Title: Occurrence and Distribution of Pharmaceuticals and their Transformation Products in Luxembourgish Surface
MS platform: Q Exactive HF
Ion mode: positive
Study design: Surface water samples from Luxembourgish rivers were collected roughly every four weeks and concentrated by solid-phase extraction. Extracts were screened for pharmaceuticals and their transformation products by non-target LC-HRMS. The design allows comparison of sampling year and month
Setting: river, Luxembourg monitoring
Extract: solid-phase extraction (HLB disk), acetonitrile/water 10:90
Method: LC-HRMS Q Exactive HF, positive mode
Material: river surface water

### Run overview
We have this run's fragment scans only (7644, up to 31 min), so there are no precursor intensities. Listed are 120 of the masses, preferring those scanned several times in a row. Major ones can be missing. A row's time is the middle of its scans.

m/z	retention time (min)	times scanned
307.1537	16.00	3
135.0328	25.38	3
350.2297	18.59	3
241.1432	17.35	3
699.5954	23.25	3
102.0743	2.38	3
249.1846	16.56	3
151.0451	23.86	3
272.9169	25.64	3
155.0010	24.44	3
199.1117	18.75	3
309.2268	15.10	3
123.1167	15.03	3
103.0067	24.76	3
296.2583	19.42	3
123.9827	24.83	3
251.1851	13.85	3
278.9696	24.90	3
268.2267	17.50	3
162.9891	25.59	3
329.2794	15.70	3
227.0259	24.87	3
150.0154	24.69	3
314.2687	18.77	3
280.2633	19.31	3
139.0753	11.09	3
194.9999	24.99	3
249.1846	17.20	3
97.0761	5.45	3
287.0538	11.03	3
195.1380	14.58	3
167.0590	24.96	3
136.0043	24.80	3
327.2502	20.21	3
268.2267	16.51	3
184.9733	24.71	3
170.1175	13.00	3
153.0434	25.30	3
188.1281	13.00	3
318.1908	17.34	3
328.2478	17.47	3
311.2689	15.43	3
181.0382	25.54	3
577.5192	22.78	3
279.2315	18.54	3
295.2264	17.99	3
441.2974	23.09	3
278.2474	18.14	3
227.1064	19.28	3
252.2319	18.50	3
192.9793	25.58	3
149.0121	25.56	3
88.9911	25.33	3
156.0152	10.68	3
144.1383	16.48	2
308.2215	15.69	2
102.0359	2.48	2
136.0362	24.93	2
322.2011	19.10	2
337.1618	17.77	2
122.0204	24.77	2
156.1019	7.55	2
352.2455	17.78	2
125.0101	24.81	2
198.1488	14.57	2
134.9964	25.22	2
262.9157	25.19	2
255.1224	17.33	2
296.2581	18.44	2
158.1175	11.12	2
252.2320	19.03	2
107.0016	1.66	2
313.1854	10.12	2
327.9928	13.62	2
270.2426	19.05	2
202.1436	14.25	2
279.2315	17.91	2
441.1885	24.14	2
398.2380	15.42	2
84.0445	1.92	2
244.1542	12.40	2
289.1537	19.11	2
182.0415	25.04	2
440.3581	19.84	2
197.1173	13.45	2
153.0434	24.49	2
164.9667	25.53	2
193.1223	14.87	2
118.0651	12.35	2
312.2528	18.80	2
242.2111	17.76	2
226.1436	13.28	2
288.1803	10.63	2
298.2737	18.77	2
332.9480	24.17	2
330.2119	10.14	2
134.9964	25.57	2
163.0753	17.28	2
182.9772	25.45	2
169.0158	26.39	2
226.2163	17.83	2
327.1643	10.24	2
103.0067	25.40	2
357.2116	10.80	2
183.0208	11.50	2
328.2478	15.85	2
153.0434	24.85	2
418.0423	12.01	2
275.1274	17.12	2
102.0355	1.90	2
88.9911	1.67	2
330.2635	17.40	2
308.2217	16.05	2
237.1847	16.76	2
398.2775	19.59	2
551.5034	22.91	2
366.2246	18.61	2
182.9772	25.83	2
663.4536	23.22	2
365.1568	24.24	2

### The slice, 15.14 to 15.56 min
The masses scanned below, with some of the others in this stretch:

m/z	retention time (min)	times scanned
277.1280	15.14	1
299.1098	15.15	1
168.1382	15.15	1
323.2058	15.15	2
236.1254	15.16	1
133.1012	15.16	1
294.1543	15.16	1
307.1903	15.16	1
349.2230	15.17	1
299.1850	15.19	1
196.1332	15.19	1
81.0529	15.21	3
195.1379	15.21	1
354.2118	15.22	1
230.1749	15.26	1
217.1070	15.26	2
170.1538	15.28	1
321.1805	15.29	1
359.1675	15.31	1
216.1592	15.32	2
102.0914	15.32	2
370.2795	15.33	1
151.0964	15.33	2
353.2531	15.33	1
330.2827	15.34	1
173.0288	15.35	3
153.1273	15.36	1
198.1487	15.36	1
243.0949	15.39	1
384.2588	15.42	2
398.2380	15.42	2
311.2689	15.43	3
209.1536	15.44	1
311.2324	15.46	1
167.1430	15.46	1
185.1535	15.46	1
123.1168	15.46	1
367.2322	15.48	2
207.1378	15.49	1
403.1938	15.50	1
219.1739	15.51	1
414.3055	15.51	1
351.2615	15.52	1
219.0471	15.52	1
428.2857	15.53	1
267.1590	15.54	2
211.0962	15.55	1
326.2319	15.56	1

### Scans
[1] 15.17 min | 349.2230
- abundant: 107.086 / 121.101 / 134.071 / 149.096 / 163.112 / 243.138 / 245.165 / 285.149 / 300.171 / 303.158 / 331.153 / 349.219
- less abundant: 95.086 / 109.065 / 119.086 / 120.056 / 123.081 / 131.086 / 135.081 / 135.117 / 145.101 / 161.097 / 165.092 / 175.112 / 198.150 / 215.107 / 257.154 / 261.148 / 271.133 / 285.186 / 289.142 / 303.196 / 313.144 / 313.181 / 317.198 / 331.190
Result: Losses from the precursor: CH4O to 317.198. By mass alone: 149.096 C10H13O+, 145.101 C11H13+, 135.117 C10H15+, 135.081 C9H11O+, 134.071 C7H8N3+, 131.086 C10H11+, 123.081 C8H11O+, 121.101 C9H13+, 119.086 C9H11+, 109.065 C7H9O+, 107.086 C8H11+, 95.086 C7H11+. Formula: undetermined. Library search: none.

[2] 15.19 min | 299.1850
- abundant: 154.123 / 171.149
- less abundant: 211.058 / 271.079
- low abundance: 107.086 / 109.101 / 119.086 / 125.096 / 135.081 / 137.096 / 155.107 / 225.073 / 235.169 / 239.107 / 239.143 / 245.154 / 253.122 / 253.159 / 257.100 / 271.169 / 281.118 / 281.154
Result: Tentative composition C16H27O5+. This ion alone may not settle the call.

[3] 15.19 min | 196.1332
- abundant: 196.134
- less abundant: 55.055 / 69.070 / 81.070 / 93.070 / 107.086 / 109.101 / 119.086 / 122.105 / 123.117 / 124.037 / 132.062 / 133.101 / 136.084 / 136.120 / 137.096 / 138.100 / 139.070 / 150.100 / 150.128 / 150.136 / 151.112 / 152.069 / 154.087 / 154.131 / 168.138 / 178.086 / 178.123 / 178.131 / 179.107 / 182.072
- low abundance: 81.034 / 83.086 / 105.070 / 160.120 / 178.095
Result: Losses from the precursor: NH3 to 179.107, H2O to 178.123, CO to 168.138, CH3NO to 151.112. Candidate ion formulas, none certain: C11H18NO2+, score 0.75. The first would be C11H17NO2 as [M+H]+. If C11H18NO2+: assigned product ions: 179.107 C11H15O2+, 178.123 C11H16NO+, 168.138 C10H18NO+, 154.087 C8H12NO2+, 151.112 C10H15O+, 150.128 C10H16N+, 137.096 C9H13O+, 133.101 C10H13+, 123.117 C9H15+, 119.086 C9H11+, 109.101 C8H13+, 107.086 C8H11+, 105.070 C8H9+, 93.070 C7H9+, 83.086 C6H11+, 81.070 C6H9+, 81.034 C5H5O+, 69.070 C5H9+, 55.055 C4H7+. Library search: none.

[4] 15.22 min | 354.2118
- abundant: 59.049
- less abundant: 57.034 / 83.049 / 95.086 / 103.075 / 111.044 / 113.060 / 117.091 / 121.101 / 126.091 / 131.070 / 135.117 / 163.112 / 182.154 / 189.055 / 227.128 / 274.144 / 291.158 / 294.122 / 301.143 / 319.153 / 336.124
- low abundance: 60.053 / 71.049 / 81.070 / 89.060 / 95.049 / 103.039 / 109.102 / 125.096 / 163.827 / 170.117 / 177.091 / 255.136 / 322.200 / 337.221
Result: Tentative composition C15H32NO8+. This ion alone may not settle the call.
Assigned peaks:
- 57.034: C3H5O+
- 59.049: C3H7O+
- 71.049: C4H7O+
- 81.070: C6H9+
- 83.049: C5H7O+
- 89.060: C4H9O2+
- 95.049: C6H7O+
- 95.086: C7H11+
- 103.039: C4H7O3+
- 103.075: C5H11O2+
- 109.102: C8H13+
- 111.044: C6H7O2+
- 113.060: C6H9O2+
- 117.091: C6H13O2+
- 121.101: C9H13+
- 125.096: C8H13O+
- 131.070: C6H11O3+
- 135.117: C10H15+
- 163.112: C11H15O+
- 170.117: C9H16NO2+
- 177.091: C11H13O2+
- 182.154: C11H20NO+
- 189.055: C11H9O3+
- 227.128: C12H19O4+

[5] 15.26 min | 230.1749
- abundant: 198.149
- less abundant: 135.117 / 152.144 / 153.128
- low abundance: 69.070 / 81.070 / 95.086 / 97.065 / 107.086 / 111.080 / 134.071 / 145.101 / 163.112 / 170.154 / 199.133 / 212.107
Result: C12H24NO3+; most likely C12H23NO3 as [M+H]+. No structure assigned.
Assigned peaks:
- 69.070: C5H9+
- 81.070: C6H9+
- 97.065: C6H9O+
- 135.117: C10H15+
- 152.144: C10H18N+ loss of C2H6O3
- 153.128: C10H17O+ loss of C2H7NO2
- 163.112: C11H15O+
- 170.154: C10H20NO+ loss of C2H4O2
- 198.149: C11H20NO2+ loss of CH4O

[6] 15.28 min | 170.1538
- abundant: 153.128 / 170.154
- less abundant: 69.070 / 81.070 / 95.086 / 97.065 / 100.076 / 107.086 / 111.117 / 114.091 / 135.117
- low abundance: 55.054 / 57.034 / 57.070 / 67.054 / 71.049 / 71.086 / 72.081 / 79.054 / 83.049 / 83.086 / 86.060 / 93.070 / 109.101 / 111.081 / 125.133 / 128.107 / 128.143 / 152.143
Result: Level 3: related to the [M+H-H2O]+ ion of 10-Hydroxydecanoic acid, O=C(O)CCCCCCCCCO, with +HN -O (-0.9840 Da). That gives C10H20NO+. Most simply O replaced by NH (such as acid to amide), position undetermined.
Assigned peaks:
- 55.054: C4H7+
- 57.034: C3H5O+
- 57.070: C4H9+
- 67.054: C5H7+
- 69.070: C5H9+
- 71.049: C4H7O+ loss of C6H13N
- 71.086: C5H11+ loss of C5H9NO
- 72.081: C4H10N+ loss of C6H10O
- 79.054: C6H7+
- 81.070: C6H9+ loss of C4H11NO
- 83.049: C5H7O+ loss of C5H13N
- 83.086: C6H11+ loss of C4H9NO
- 93.070: C7H9+
- 95.086: C7H11+ loss of C3H9NO
- 97.065: C6H9O+ loss of C4H11N
- 100.076: C5H10NO+ loss of C5H10
- 107.086: C8H11+
- 109.101: C8H13+ loss of C2H7NO
- 111.081: C7H11O+ loss of C3H9N
- 111.117: C8H15+ loss of C2H5NO
- 114.091: C6H12NO+ loss of C4H8
- 128.143: C8H18N+ loss of C2H2O
- 135.117: C10H15+ loss of H2O + NH3
- 152.143: C10H18N+ loss of H2O
- 153.128: C10H17O+ loss of NH3
- 170.154: precursor

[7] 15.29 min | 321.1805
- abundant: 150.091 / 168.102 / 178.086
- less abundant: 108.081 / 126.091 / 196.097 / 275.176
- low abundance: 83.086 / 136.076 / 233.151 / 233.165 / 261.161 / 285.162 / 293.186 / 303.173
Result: C17H25N2O4+; most likely C17H24N2O4 as [M+H]+. No structure assigned.
Assigned peaks:
- 83.086: C6H11+
- 108.081: C7H10N+
- 126.091: C7H12NO+
- 136.076: C8H10NO+
- 150.091: C9H12NO+
- 168.102: C9H14NO2+
- 178.086: C10H12NO2+
- 196.097: C10H14NO3+
- 233.165: C14H21N2O+ loss of C3H4O3
- 261.161: C15H21N2O2+ loss of C2H4O2
- 275.176: C16H23N2O2+ loss of CH2O2
- 293.186: C16H25N2O3+ loss of CO

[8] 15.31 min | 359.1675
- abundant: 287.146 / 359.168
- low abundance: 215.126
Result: C15H28NaO8+; most likely C15H28O8 as [M+Na]+. No structure assigned. Class: Carboxylic acids and derivatives.
Assigned peaks:
- 287.146: C12H24NaO6+ loss of C3H4O2
- 359.168: precursor
Structure candidates for C15H28O8 [M+Na]+, most likely first:
- 12% C=COCCOCCOCCOCCOCCOCCC(=O)O
- 88% something else

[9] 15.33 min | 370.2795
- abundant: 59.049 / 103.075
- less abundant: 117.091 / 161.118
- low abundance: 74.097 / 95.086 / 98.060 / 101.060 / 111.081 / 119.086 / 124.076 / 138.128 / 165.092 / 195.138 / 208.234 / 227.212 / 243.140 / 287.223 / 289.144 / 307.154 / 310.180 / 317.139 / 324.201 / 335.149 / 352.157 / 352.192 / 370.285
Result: C17H40NO7+; most likely C17H36O7 as [M+NH4]+. No structure assigned.
Assigned peaks:
- 59.049: C3H7O+
- 101.060: C5H9O2+
- 103.075: C5H11O2+
- 117.091: C6H13O2+
- 161.118: C8H17O3+
- 165.092: C10H13O2+
- 195.138: C12H19O2+
- 370.285: precursor
Structure candidates for C17H36O7 [M+NH4]+, most likely first:
- 10% CC(O)COC(C)COC(C)COC(C)COC(C)COCCO (in silico)
- 3% CC(CO)OCC(C)OCC(C)OCC(C)OCC(C)OCCO (in silico)
- 87% something else

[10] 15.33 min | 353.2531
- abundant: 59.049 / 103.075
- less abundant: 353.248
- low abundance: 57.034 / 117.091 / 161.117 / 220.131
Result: Appears at about the same time as scan 9, and together they fit one molecule, C17H36O7, as [M+NH4]+ there and [M+H]+ here. [M+H]+ of C17H36O7; a weak lead is CC(O)COC(C)COC(C)COC(C)COC(C)COC(C)O or something close to it.
Assigned peaks:
- 59.049: C3H7O+
- 103.075: C5H11O2+
- 117.091: C6H13O2+
- 161.117: C8H17O3+
Structure candidates for C17H36O7 [M+H]+, most likely first:
- 8% CC(O)COC(C)COC(C)COC(C)COC(C)COC(C)O
- 8% CC(O)COC(C)COC(C)COC(C)COC(C)COCCO (in silico)
- 5% CC(CO)OCC(C)OCC(C)OCC(C)OCC(C)OCCO (in silico)
- 79% something else

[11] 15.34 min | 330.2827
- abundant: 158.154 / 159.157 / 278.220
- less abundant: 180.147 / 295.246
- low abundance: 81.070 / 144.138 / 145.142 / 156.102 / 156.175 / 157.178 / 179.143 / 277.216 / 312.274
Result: Losses from the precursor: H2O + NH3 to 295.246. By mass alone: 158.154 C9H20NO+, 144.138 C8H18NO+. Formula: undetermined. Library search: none.

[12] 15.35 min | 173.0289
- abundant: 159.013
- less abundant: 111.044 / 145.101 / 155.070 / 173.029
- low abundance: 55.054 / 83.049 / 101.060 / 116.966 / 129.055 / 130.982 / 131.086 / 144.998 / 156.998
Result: Formula: undetermined. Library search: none.

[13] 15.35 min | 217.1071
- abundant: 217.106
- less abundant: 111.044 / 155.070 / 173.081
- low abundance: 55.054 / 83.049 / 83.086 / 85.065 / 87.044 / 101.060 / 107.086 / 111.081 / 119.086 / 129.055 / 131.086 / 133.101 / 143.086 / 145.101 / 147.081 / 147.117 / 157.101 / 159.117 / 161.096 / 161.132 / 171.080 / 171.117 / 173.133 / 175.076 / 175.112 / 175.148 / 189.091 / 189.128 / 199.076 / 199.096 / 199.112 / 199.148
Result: Candidate ion formulas, none certain: C10H17O5+, score 0.78. The first would be C10H16O5 as [M+H]+. If C10H17O5+: assigned ions: 199.096 C10H15O4+, 173.081 C8H13O4+, 155.070 C8H11O3+, 129.055 C6H9O3+, 119.086 C9H11+, 111.044 C6H7O2+, 101.060 C5H9O2+, 85.065 C5H9O+, 83.086 C6H11+, 83.049 C5H7O+. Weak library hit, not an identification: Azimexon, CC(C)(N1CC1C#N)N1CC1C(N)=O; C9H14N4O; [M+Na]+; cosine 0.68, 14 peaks.

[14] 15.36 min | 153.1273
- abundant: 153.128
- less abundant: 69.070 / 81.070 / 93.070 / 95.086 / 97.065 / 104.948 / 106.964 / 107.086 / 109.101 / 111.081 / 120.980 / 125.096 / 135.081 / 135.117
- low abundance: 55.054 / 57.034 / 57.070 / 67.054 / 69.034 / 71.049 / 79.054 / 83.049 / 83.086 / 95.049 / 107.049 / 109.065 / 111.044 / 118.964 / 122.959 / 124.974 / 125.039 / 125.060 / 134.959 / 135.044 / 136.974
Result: Composition C10H17O+; not identified further.
Assigned peaks:
- 55.054: C4H7+ loss of C6H10O
- 57.034: C3H5O+ loss of C7H12
- 57.070: C4H9+ loss of C6H8O
- 67.054: C5H7+ loss of C5H10O
- 69.034: C4H5O+ loss of C6H12
- 69.070: C5H9+ loss of C5H8O
- 71.049: C4H7O+ loss of C6H10
- 79.054: C6H7+ loss of C4H10O
- 81.070: C6H9+ loss of C4H8O
- 83.049: C5H7O+ loss of C5H10
- 83.086: C6H11+ loss of C4H6O
- 93.070: C7H9+ loss of C3H8O
- 95.049: C6H7O+ loss of C4H10
- 95.086: C7H11+ loss of C3H6O
- 97.065: C6H9O+ loss of C4H8
- 107.086: C8H11+ loss of C2H6O
- 109.065: C7H9O+ loss of C3H8
- 109.101: C8H13+ loss of C2H4O
- 111.081: C7H11O+ loss of C3H6
- 125.096: C8H13O+ loss of C2H4
- 135.117: C10H15+ loss of H2O
- 153.128: precursor
Structure candidates for C10H16O [M+H]+, most likely first:
- 8% Pulegone, CC(C)=C1CCC(C)CC1=O
- 4% dihydrocarvone, C=C(C)C1CCC(C)C(=O)C1
- 3% Fenchone, CC12CCC(C1)C(C)(C)C2=O
- 85% something else

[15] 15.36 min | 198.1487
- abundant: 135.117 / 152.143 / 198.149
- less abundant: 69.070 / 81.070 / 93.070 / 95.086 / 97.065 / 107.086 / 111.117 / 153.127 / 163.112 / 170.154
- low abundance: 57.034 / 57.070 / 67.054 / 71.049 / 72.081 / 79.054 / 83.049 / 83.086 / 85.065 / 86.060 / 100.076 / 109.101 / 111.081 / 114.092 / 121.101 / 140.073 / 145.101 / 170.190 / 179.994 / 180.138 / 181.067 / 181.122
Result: Composition C11H20NO2+; not identified further.
Assigned peaks:
- 57.034: C3H5O+
- 57.070: C4H9+
- 67.054: C5H7+
- 69.070: C5H9+
- 71.049: C4H7O+
- 79.054: C6H7+
- 81.070: C6H9+
- 83.049: C5H7O+
- 83.086: C6H11+
- 85.065: C5H9O+
- 86.060: C4H8NO+
- 93.070: C7H9+
- 95.086: C7H11+
- 97.065: C6H9O+
- 100.076: C5H10NO+ loss of C6H10O
- 107.086: C8H11+ loss of C3H9NO2
- 109.101: C8H13+ loss of C3H7NO2
- 111.081: C7H11O+ loss of C4H9NO
- 111.117: C8H15+ loss of C3H5NO2
- 114.092: C6H12NO+ loss of C5H8O
- 121.101: C9H13+ loss of C2H7NO2
- 135.117: C10H15+ loss of CH5NO2
- 145.101: C11H13+ loss of 2 H2O + NH3
- 152.143: C10H18N+ loss of CH2O2
- 153.127: C10H17O+ loss of CH3NO
- 163.112: C11H15O+ loss of H2O + NH3
- 170.154: C10H20NO+ loss of CO
- 180.138: C11H18NO+ loss of H2O
- 181.122: C11H17O2+ loss of NH3
- 198.149: precursor

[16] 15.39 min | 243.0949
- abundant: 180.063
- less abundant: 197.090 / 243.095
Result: C8H14F3N2O3+; most likely C8H13F3N2O3 as [M+H]+. No structure assigned. Class: Carboxylic acids and derivatives.
Assigned peaks:
- 180.063: C7H9F3NO+ loss of CH5NO2
- 197.090: C7H12F3N2O+ loss of CH2O2
- 243.095: precursor
Structure candidates for C8H13F3N2O3 [M+H]+, most likely first:
- 27% N(6)-trifluoroacetyl-lysine, NC(CCCCNC(=O)C(F)(F)F)C(=O)O
- 73% something else

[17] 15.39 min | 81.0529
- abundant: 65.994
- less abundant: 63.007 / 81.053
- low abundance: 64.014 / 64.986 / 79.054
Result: Tentative composition C5H6N+. What was isolated is the M+1 isotope of that ion.

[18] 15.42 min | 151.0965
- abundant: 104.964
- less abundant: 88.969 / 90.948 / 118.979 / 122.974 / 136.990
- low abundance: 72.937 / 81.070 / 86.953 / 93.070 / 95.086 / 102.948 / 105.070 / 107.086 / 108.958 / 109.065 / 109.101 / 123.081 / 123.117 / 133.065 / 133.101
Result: C6H15O4+; most likely C6H14O4 as [M+H]+. No structure assigned. Much of the strong signal is not assigned to this ion.

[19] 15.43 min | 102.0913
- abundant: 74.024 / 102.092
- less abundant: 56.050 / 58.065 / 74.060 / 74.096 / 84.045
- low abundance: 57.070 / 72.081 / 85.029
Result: Composition C5H12NO+; not identified further.
Assigned peaks:
- 56.050: C3H6N+ loss of C2H6O
- 57.070: C4H9+ loss of CH3NO
- 58.065: C3H8N+ loss of C2H4O
- 72.081: C4H10N+ loss of CH2O
- 74.060: C3H8NO+ loss of C2H4
- 74.096: C4H12N+ loss of CO
- 102.092: precursor

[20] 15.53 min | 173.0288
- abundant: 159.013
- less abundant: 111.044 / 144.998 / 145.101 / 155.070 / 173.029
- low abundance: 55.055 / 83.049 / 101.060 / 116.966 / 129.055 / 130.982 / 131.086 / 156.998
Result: Losses from the precursor: C2H4 to 144.998. By mass alone: 111.044 C6H7O2+, 101.060 C5H9O2+. Formula: undetermined. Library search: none.

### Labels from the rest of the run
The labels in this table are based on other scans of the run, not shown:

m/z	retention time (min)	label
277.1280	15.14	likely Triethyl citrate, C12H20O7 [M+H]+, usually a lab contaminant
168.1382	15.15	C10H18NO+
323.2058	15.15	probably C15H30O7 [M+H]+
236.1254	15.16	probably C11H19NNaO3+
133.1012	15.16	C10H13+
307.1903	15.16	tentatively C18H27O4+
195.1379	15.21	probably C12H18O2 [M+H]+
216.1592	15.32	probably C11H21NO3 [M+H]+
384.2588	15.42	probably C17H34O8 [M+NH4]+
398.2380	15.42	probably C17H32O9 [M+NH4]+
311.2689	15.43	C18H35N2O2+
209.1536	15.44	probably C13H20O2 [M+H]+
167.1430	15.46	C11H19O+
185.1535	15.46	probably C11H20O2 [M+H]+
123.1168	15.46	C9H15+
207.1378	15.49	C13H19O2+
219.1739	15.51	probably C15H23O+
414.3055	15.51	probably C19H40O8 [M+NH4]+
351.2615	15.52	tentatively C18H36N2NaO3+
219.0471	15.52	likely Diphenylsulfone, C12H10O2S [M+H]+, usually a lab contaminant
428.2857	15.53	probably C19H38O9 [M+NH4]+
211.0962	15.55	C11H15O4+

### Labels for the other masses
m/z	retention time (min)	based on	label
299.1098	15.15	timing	probably [M+Na]+ of the molecule that gives 277.1280 (likely Triethyl citrate), usually a lab contaminant
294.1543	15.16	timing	probably [M+NH4]+ of the molecule that gives 277.1280 (likely Triethyl citrate), usually a lab contaminant
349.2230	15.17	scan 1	unassigned
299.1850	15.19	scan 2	tentatively C16H27O5+
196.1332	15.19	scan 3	unassigned
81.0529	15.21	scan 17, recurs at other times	perhaps an isotope peak of C5H6N+ (perhaps background, or a peak's tail)
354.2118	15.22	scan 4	tentatively C15H32NO8+
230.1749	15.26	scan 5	probably C12H23NO3 [M+H]+
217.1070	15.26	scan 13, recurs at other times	unassigned (perhaps background, or a peak's tail)
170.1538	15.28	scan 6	C10H20NO+
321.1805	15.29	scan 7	probably C17H24N2O4 [M+H]+
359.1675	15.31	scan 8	probably C15H28O8 [M+Na]+
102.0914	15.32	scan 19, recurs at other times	C5H12NO+ (perhaps background, or a peak's tail)
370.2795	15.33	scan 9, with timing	probably [M+NH4]+ of the molecule that gives 353.2531 (tentatively CC(O)COC(C)COC(C)COC(C)COC(C)COC(C)O or an isomer), usually a lab contaminant
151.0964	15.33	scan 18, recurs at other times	probably C6H14O4 [M+H]+ (the spectrum may be mixed) (perhaps background, or a peak's tail)
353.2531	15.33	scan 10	tentatively CC(O)COC(C)COC(C)COC(C)COC(C)COC(C)O or an isomer, C17H36O7 [M+H]+, usually a lab contaminant
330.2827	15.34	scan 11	unassigned
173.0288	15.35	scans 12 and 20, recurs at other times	unassigned (perhaps background, or a peak's tail)
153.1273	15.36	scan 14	C10H17O+
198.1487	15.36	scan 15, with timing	probably [M+H-H2O]+ of the molecule that gives 216.1592 (C11H21NO3)
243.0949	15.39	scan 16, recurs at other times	probably C8H13F3N2O3 [M+H]+ (perhaps background, or a peak's tail)
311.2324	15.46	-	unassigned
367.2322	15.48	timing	probably [M+H]+ of the molecule that gives 384.2588 (C17H34O8)
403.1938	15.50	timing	probably [M+Na]+ of the molecule that gives 398.2380 (C17H32O9)
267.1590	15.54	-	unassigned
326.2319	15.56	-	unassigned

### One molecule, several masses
- At 15.14 min, 3 masses probably come from one molecule, likely Triethyl citrate (C12H20O7), usually a lab contaminant: 277.1280 [M+H]+, 299.1098 [M+Na]+ and 294.1543 [M+NH4]+.
- At 15.32 min, 2 masses probably come from one molecule, C11H21NO3: 216.1592 [M+H]+ and 198.1487 [M+H-H2O]+.
- At 15.33 min, 2 masses probably come from one molecule, tentatively CC(O)COC(C)COC(C)COC(C)COC(C)COC(C)O or an isomer (C17H36O7), usually a lab contaminant: 353.2531 [M+H]+ and 370.2795 [M+NH4]+.
- At 15.42 min, 2 masses probably come from one molecule, C17H34O8: 384.2588 [M+NH4]+ and 367.2322 [M+H]+.
- At 15.42 min, 2 masses probably come from one molecule, C17H32O9: 398.2380 [M+NH4]+ and 403.1938 [M+Na]+.